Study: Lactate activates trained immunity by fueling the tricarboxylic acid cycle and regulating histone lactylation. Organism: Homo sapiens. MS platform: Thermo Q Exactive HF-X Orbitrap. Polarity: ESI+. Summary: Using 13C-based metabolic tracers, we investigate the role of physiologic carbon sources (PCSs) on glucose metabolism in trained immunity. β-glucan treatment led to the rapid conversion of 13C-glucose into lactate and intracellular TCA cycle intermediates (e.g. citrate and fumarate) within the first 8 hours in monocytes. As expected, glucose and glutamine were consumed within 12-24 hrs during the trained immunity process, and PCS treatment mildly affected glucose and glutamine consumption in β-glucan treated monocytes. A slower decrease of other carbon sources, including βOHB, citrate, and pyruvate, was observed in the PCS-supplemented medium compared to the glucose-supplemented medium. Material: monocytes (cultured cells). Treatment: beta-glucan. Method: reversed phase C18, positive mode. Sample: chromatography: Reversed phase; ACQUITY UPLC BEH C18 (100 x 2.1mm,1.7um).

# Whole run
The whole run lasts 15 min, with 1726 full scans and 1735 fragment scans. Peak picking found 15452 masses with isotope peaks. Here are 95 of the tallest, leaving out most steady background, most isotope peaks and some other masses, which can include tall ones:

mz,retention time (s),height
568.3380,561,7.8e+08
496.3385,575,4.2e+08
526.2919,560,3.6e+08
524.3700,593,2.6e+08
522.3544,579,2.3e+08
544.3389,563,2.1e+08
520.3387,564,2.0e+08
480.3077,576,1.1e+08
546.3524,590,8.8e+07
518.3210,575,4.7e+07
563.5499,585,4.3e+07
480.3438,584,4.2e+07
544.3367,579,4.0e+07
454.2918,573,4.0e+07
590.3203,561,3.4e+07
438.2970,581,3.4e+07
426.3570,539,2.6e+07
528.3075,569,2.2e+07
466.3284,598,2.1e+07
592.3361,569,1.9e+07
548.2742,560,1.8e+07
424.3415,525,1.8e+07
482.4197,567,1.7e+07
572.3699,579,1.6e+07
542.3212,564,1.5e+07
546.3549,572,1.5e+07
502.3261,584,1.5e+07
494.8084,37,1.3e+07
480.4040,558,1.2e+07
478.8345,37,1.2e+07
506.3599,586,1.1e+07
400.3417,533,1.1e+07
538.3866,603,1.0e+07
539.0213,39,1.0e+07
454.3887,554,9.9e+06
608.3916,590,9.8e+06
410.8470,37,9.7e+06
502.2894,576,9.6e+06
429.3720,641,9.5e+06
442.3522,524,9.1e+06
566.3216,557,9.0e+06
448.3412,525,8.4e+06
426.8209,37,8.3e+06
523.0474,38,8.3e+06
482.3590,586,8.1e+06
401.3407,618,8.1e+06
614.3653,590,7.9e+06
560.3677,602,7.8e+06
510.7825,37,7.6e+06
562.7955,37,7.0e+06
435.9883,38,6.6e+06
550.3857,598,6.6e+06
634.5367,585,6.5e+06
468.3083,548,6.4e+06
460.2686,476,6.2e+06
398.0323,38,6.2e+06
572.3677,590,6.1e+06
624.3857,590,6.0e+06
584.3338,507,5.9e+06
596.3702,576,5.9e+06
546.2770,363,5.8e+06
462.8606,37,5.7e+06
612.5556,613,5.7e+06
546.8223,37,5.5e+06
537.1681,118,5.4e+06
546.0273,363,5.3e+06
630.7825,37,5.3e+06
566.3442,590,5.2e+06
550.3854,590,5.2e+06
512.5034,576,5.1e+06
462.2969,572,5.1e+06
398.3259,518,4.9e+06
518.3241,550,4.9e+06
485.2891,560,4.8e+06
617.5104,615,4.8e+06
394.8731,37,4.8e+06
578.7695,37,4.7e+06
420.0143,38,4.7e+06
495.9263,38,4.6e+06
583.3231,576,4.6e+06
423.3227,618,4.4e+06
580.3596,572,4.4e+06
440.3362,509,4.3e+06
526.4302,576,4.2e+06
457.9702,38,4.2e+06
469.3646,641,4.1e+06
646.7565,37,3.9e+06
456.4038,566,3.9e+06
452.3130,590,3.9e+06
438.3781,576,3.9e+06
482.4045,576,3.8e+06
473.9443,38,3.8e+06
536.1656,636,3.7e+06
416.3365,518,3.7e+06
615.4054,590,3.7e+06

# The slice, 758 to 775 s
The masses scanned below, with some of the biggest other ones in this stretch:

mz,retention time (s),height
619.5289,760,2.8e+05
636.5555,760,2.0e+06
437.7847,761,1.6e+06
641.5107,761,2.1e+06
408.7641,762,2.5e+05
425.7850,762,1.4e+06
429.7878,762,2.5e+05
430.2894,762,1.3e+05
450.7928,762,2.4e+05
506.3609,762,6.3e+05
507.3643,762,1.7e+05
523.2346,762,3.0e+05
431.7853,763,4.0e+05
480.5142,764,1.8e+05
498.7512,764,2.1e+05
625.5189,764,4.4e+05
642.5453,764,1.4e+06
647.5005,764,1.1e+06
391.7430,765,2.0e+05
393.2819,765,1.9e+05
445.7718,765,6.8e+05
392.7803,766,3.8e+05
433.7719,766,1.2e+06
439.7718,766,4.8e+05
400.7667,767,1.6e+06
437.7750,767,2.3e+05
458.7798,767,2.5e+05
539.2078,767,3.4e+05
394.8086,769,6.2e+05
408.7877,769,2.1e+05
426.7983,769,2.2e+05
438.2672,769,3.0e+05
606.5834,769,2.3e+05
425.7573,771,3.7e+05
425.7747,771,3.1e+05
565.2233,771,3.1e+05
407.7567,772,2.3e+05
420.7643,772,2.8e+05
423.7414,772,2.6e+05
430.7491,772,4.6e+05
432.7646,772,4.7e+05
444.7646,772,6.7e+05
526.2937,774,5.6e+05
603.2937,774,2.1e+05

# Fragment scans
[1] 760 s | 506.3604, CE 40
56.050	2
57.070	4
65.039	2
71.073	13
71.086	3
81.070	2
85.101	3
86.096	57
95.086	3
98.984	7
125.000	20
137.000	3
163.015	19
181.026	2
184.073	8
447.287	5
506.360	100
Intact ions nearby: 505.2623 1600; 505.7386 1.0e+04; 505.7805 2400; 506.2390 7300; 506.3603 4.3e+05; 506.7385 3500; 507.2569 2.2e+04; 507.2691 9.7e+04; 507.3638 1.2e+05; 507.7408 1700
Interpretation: The ion is C26H53NO6P+. Class: Glycerophospholipids.
Assigned peaks: 506.360 C26H53NO6P+ (precursor); 447.287 C23H44O6P+ (C3H9N lost); 181.026 C5H10O5P+; 163.015 C5H8O4P+; 137.000 C3H6O4P+; 125.000 C2H6O4P+; 98.984 H4O4P+; 95.086 C7H11+; 86.096 C5H12N+; 85.101 C6H13+; 71.086 C5H11+; 57.070 C4H9+

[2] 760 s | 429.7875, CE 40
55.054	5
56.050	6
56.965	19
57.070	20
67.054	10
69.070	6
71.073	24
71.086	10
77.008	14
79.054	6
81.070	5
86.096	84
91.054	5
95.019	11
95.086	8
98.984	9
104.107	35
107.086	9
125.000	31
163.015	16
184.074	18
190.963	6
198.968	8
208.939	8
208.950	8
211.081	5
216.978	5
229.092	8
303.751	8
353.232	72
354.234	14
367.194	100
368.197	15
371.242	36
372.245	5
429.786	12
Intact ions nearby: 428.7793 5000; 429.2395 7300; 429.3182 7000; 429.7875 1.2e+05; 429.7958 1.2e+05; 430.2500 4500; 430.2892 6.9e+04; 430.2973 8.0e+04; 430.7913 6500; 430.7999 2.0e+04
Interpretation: Likely multiply charged ion. This ion alone may not settle the call. The spectrum may be mixed.

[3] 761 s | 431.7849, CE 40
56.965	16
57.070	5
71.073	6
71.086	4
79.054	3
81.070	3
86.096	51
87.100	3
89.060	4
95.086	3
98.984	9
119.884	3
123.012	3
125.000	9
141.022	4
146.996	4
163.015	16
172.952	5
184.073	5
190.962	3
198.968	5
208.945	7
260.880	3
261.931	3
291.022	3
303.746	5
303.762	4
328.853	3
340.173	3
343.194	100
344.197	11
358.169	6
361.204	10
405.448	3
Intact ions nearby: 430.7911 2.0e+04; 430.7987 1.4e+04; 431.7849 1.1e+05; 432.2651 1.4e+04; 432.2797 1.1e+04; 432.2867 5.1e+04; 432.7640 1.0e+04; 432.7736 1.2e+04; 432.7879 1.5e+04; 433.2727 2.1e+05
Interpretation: Likely multiply charged ion. This ion alone may not settle the call.

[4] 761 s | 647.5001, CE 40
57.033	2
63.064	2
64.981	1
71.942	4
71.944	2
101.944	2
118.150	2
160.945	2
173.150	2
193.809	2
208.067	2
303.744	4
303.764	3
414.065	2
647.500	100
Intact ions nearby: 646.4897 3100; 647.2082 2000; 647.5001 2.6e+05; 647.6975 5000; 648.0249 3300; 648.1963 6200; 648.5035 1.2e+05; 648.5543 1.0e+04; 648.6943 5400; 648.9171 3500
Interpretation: The ion is C41H68NaO4+. This ion alone may not settle the call.

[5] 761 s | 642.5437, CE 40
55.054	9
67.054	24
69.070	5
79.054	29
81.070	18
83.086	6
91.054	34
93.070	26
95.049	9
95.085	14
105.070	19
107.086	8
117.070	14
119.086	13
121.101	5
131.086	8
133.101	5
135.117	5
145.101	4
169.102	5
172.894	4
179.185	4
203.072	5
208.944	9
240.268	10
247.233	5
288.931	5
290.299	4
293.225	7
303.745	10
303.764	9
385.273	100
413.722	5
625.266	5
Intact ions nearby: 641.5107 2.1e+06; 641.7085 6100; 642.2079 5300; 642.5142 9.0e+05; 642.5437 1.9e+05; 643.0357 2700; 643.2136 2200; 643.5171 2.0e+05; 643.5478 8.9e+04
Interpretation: Appears at about the same time as scan 4, and together they fit one molecule, C41H68O4, as [M+Na]+ there and [M+NH4]+ here. The ion is then C41H72NO4+.
Assigned peaks: 385.273 C25H37O3+; 240.268 C16H34N+; 169.102 C13H13+; 145.101 C11H13+; 135.117 C10H15+; 133.101 C10H13+; 131.086 C10H11+; 121.101 C9H13+; 119.086 C9H11+; 117.070 C9H9+; 107.086 C8H11+; 105.070 C8H9+; 95.085 C7H11+; 95.049 C6H7O+; 93.070 C7H9+; 91.054 C7H7+; 83.086 C6H11+; 81.070 C6H9+; 79.054 C6H7+; 69.070 C5H9+; 67.054 C5H7+; 55.054 C4H7+

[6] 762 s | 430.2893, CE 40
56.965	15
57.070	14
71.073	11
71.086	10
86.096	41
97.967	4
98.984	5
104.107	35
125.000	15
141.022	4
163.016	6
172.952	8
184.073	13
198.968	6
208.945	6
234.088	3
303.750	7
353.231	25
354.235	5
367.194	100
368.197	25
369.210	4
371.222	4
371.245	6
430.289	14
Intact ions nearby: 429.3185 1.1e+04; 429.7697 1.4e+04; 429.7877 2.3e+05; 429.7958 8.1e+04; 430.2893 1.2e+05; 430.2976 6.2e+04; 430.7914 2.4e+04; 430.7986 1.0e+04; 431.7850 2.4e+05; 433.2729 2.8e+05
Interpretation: Low-mass fragments fit 104.107 C5H14NO+, 86.096 C5H12N+, 71.086 C5H11+, 57.070 C4H9+. The spectrum may be mixed.

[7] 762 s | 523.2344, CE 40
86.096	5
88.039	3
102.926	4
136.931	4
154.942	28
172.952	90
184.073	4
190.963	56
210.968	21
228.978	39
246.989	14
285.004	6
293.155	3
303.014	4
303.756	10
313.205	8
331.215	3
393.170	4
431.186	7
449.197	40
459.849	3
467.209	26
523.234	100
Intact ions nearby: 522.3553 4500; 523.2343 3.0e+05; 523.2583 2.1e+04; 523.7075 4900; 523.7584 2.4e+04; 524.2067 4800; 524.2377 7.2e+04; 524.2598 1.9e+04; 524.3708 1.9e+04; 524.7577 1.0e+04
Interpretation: Formula candidates: C25H42NaO6P2+ 0.09. Low-mass fragments fit 86.096 C5H12N+.

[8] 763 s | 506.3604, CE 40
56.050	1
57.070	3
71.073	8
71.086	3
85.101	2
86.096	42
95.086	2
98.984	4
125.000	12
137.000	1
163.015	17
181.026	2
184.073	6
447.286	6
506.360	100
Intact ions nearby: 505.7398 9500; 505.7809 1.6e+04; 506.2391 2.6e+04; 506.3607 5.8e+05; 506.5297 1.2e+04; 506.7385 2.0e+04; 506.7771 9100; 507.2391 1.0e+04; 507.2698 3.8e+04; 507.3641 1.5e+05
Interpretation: The ion is C26H53NO6P+.
Assigned peaks: 506.360 C26H53NO6P+ (precursor); 447.286 C23H44O6P+ (C3H9N lost); 181.026 C5H10O5P+; 163.015 C5H8O4P+; 125.000 C2H6O4P+; 98.984 H4O4P+; 95.086 C7H11+; 86.096 C5H12N+; 85.101 C6H13+; 71.086 C5H11+; 57.070 C4H9+

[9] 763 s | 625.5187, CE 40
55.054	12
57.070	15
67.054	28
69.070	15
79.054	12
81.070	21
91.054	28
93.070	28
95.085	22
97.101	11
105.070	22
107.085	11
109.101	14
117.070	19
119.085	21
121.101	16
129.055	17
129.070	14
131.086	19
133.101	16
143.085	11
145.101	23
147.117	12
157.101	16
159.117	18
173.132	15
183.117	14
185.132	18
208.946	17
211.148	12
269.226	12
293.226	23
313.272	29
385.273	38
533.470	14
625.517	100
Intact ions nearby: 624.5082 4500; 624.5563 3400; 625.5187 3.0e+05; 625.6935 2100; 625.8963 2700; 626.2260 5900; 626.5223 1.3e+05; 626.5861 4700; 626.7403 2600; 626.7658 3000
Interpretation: Appears at about the same time as scan 4, and together they fit one molecule, C41H68O4, as [M+Na]+ there and [M+H]+ here. That would make the ion C41H69O4+.
Assigned peaks: 625.517 C41H69O4+ (precursor); 533.470 C38H61O+ (C3H8O3 lost); 385.273 C25H37O3+; 313.272 C19H37O3+; 293.226 C22H29+; 269.226 C20H29+; 211.148 C16H19+; 185.132 C14H17+; 183.117 C14H15+; 173.132 C13H17+; 159.117 C12H15+; 157.101 C12H13+; 147.117 C11H15+; 145.101 C11H13+; 143.085 C11H11+; 133.101 C10H13+; 131.086 C10H11+; 129.070 C10H9+; 129.055 C6H9O3+; 121.101 C9H13+; 119.085 C9H11+; 117.070 C9H9+; 109.101 C8H13+; 107.085 C8H11+; 105.070 C8H9+; 97.101 C7H13+; 95.085 C7H11+; 93.070 C7H9+; 91.054 C7H7+; 81.070 C6H9+; 79.054 C6H7+; 69.070 C5H9+; 67.054 C5H7+; 57.070 C4H9+; 55.054 C4H7+

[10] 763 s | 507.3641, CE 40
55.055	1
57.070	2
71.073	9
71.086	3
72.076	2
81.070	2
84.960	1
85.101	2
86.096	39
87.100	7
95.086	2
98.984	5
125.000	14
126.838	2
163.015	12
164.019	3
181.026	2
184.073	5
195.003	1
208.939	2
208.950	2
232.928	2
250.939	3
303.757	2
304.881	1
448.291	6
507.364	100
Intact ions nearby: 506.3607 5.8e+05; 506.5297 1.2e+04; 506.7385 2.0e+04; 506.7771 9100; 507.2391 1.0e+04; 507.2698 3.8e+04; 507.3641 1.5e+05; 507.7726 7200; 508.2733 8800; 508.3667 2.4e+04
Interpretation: The ion is C26H53NO6P+. Class: Glycerophospholipids. The selected precursor is its M+1 isotope peak.

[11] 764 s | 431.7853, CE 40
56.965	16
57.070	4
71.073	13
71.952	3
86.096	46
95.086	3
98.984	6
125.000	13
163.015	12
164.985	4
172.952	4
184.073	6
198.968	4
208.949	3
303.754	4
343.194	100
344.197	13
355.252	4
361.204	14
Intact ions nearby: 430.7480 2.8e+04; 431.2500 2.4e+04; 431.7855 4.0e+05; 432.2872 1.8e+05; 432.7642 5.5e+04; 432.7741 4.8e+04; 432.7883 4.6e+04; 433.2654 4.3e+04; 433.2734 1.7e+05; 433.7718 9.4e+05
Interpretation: Likely multiply charged ion. This ion alone may not settle the call.

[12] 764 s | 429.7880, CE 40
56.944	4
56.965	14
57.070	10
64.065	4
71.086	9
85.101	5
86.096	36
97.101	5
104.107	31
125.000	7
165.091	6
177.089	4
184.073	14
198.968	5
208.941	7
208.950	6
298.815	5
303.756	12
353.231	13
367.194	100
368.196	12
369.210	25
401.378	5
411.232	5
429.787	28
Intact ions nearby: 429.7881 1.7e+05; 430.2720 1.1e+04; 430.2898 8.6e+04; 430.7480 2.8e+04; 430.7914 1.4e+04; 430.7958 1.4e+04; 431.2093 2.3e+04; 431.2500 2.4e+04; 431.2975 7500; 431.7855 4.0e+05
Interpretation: Likely multiply charged ion. This ion alone may not settle the call. The spectrum may be mixed.

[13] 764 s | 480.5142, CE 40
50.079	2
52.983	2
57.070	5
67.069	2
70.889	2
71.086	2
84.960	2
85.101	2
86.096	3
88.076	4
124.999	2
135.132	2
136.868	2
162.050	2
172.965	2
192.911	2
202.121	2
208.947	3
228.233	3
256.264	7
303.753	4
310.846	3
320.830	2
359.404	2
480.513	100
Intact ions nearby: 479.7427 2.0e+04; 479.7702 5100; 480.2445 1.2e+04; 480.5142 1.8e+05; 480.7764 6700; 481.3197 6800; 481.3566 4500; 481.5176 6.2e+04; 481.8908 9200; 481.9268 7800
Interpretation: Best ion formula, uncertain: C32H66NO+.

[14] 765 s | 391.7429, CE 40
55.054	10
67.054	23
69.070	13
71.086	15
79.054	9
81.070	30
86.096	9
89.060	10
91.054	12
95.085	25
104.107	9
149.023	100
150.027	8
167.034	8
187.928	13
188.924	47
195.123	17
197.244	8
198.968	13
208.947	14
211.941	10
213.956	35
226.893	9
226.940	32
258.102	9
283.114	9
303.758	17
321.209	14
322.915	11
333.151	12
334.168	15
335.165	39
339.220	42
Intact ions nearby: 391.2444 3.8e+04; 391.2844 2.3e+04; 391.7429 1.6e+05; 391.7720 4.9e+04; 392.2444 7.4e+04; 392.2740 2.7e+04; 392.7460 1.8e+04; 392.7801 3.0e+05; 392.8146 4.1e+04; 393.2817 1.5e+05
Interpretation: Likely multiply charged ion. This ion alone may not settle the call. The spectrum may be mixed.

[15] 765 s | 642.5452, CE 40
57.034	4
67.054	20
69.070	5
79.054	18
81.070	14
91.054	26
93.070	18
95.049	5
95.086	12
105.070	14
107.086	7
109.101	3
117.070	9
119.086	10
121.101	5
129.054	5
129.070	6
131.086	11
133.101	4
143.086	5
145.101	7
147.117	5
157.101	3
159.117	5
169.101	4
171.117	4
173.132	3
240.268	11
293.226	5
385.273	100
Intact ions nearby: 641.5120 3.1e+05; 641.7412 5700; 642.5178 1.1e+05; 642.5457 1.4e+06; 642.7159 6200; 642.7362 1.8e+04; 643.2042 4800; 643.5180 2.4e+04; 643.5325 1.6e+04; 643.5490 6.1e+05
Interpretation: Comes out with scan 4, and together they fit one molecule, C41H68O4, as [M+Na]+ there and [M+NH4]+ here. The ion is then C41H72NO4+.
Assigned peaks: 385.273 C25H37O3+; 293.226 C22H29+; 240.268 C16H34N+; 171.117 C13H15+; 159.117 C12H15+; 147.117 C11H15+; 145.101 C11H13+; 143.086 C11H11+; 133.101 C10H13+; 131.086 C10H11+; 129.070 C10H9+; 129.054 C6H9O3+; 121.101 C9H13+; 119.086 C9H11+; 117.070 C9H9+; 107.086 C8H11+; 105.070 C8H9+; 95.086 C7H11+; 95.049 C6H7O+; 93.070 C7H9+; 91.054 C7H7+; 81.070 C6H9+; 79.054 C6H7+; 69.070 C5H9+; 67.054 C5H7+

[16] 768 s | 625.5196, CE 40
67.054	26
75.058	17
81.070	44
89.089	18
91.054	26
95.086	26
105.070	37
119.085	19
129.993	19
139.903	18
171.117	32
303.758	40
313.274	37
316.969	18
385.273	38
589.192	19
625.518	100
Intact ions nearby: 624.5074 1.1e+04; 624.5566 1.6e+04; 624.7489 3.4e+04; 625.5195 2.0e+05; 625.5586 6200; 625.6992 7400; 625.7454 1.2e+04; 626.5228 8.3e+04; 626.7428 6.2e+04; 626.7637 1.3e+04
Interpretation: Comes out with scan 4, and together they fit one molecule, C41H68O4, as [M+Na]+ there and [M+H]+ here. That would make the ion C41H69O4+.
Assigned peaks: 625.518 C41H69O4+ (precursor); 385.273 C25H37O3+; 313.274 C19H37O3+; 171.117 C13H15+; 119.085 C9H11+; 105.070 C8H9+; 95.086 C7H11+; 91.054 C7H7+; 81.070 C6H9+; 67.054 C5H7+

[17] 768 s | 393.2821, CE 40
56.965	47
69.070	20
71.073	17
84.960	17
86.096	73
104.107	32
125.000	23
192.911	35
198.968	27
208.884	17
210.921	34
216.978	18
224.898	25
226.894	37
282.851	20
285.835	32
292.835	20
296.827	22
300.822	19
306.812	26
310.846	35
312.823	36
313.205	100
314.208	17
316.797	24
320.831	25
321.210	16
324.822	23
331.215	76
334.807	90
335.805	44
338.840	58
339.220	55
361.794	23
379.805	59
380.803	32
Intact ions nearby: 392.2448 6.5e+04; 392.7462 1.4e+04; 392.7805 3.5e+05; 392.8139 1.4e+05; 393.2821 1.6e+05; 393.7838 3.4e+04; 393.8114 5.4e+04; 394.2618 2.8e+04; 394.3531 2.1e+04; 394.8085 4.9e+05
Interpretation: Low-mass fragments fit 104.107 C5H14NO+, 86.096 C5H12N+, 69.070 C5H9+. The spectrum may be mixed.

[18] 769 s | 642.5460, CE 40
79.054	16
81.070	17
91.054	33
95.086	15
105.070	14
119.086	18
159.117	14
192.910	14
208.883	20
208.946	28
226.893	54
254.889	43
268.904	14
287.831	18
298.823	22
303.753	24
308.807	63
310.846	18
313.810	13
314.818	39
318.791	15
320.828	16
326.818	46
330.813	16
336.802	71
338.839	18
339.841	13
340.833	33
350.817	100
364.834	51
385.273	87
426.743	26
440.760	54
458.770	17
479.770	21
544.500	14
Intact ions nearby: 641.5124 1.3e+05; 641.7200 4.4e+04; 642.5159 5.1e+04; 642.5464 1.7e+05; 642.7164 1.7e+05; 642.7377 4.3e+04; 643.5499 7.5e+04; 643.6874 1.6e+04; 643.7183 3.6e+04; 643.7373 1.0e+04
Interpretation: Elutes with scan 4, and together they fit one molecule, C41H68O4, as [M+Na]+ there and [M+NH4]+ here. So this ion is probably C41H72NO4+.

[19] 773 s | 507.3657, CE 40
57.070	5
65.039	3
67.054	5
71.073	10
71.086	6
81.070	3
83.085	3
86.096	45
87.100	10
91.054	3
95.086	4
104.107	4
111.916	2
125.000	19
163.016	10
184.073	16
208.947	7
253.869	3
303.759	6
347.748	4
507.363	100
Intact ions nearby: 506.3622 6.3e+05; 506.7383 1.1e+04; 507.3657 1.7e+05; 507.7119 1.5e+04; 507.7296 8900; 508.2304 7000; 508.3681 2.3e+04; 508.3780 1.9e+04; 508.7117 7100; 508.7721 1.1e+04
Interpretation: Best ion formula, uncertain: C26H53NO6P+. The selected precursor is its M+1 isotope peak.

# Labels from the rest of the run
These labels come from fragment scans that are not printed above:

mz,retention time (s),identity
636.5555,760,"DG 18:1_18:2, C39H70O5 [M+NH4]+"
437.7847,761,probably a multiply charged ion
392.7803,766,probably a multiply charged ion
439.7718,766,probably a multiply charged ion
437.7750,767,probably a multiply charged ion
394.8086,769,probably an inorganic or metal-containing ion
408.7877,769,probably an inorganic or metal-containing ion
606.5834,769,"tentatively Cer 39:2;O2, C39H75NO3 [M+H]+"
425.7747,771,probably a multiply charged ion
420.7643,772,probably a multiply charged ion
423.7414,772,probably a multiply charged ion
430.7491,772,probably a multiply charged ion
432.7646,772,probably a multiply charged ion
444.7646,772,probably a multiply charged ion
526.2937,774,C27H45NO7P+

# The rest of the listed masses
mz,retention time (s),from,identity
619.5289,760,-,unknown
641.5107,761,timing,probably [M+Na]+ of the molecule that gives 636.5555 (DG 18:1_18:2)
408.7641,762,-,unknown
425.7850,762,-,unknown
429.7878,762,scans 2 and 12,probably a multiply charged ion
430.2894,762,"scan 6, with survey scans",probably an isotope peak of 429.7878
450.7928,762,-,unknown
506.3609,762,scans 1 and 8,C26H53NO6P+
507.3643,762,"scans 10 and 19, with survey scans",probably an isotope peak of 506.3609
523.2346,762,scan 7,unknown
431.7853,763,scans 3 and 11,probably a multiply charged ion
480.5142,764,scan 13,tentatively C32H66NO+
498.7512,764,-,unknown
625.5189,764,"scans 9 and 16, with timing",probably [M+H]+ of the molecule that gives 642.5453 (tentatively C41H68O4)
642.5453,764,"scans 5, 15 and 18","tentatively C41H72NO4+ (the spectrum may be mixed), which with 625.5189 and 647.5005 fits [M+NH4]+ of C41H68O4"
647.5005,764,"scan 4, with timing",probably [M+Na]+ of the molecule that gives 642.5453 (tentatively C41H68O4)
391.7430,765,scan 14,probably a multiply charged ion
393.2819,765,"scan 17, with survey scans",probably an isotope peak of 392.7803
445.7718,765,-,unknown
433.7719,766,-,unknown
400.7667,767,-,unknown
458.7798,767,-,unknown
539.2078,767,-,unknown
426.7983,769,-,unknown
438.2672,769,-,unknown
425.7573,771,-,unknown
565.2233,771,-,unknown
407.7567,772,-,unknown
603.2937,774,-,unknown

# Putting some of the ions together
- At 760 s, 2 masses probably come from one molecule, DG 18:1_18:2 (C39H70O5): 636.5555 [M+NH4]+ and 641.5107 [M+Na]+.
- At 764 s, 3 masses probably come from one molecule, C41H68O4: 642.5453 [M+NH4]+, 625.5189 [M+H]+ and 647.5005 [M+Na]+.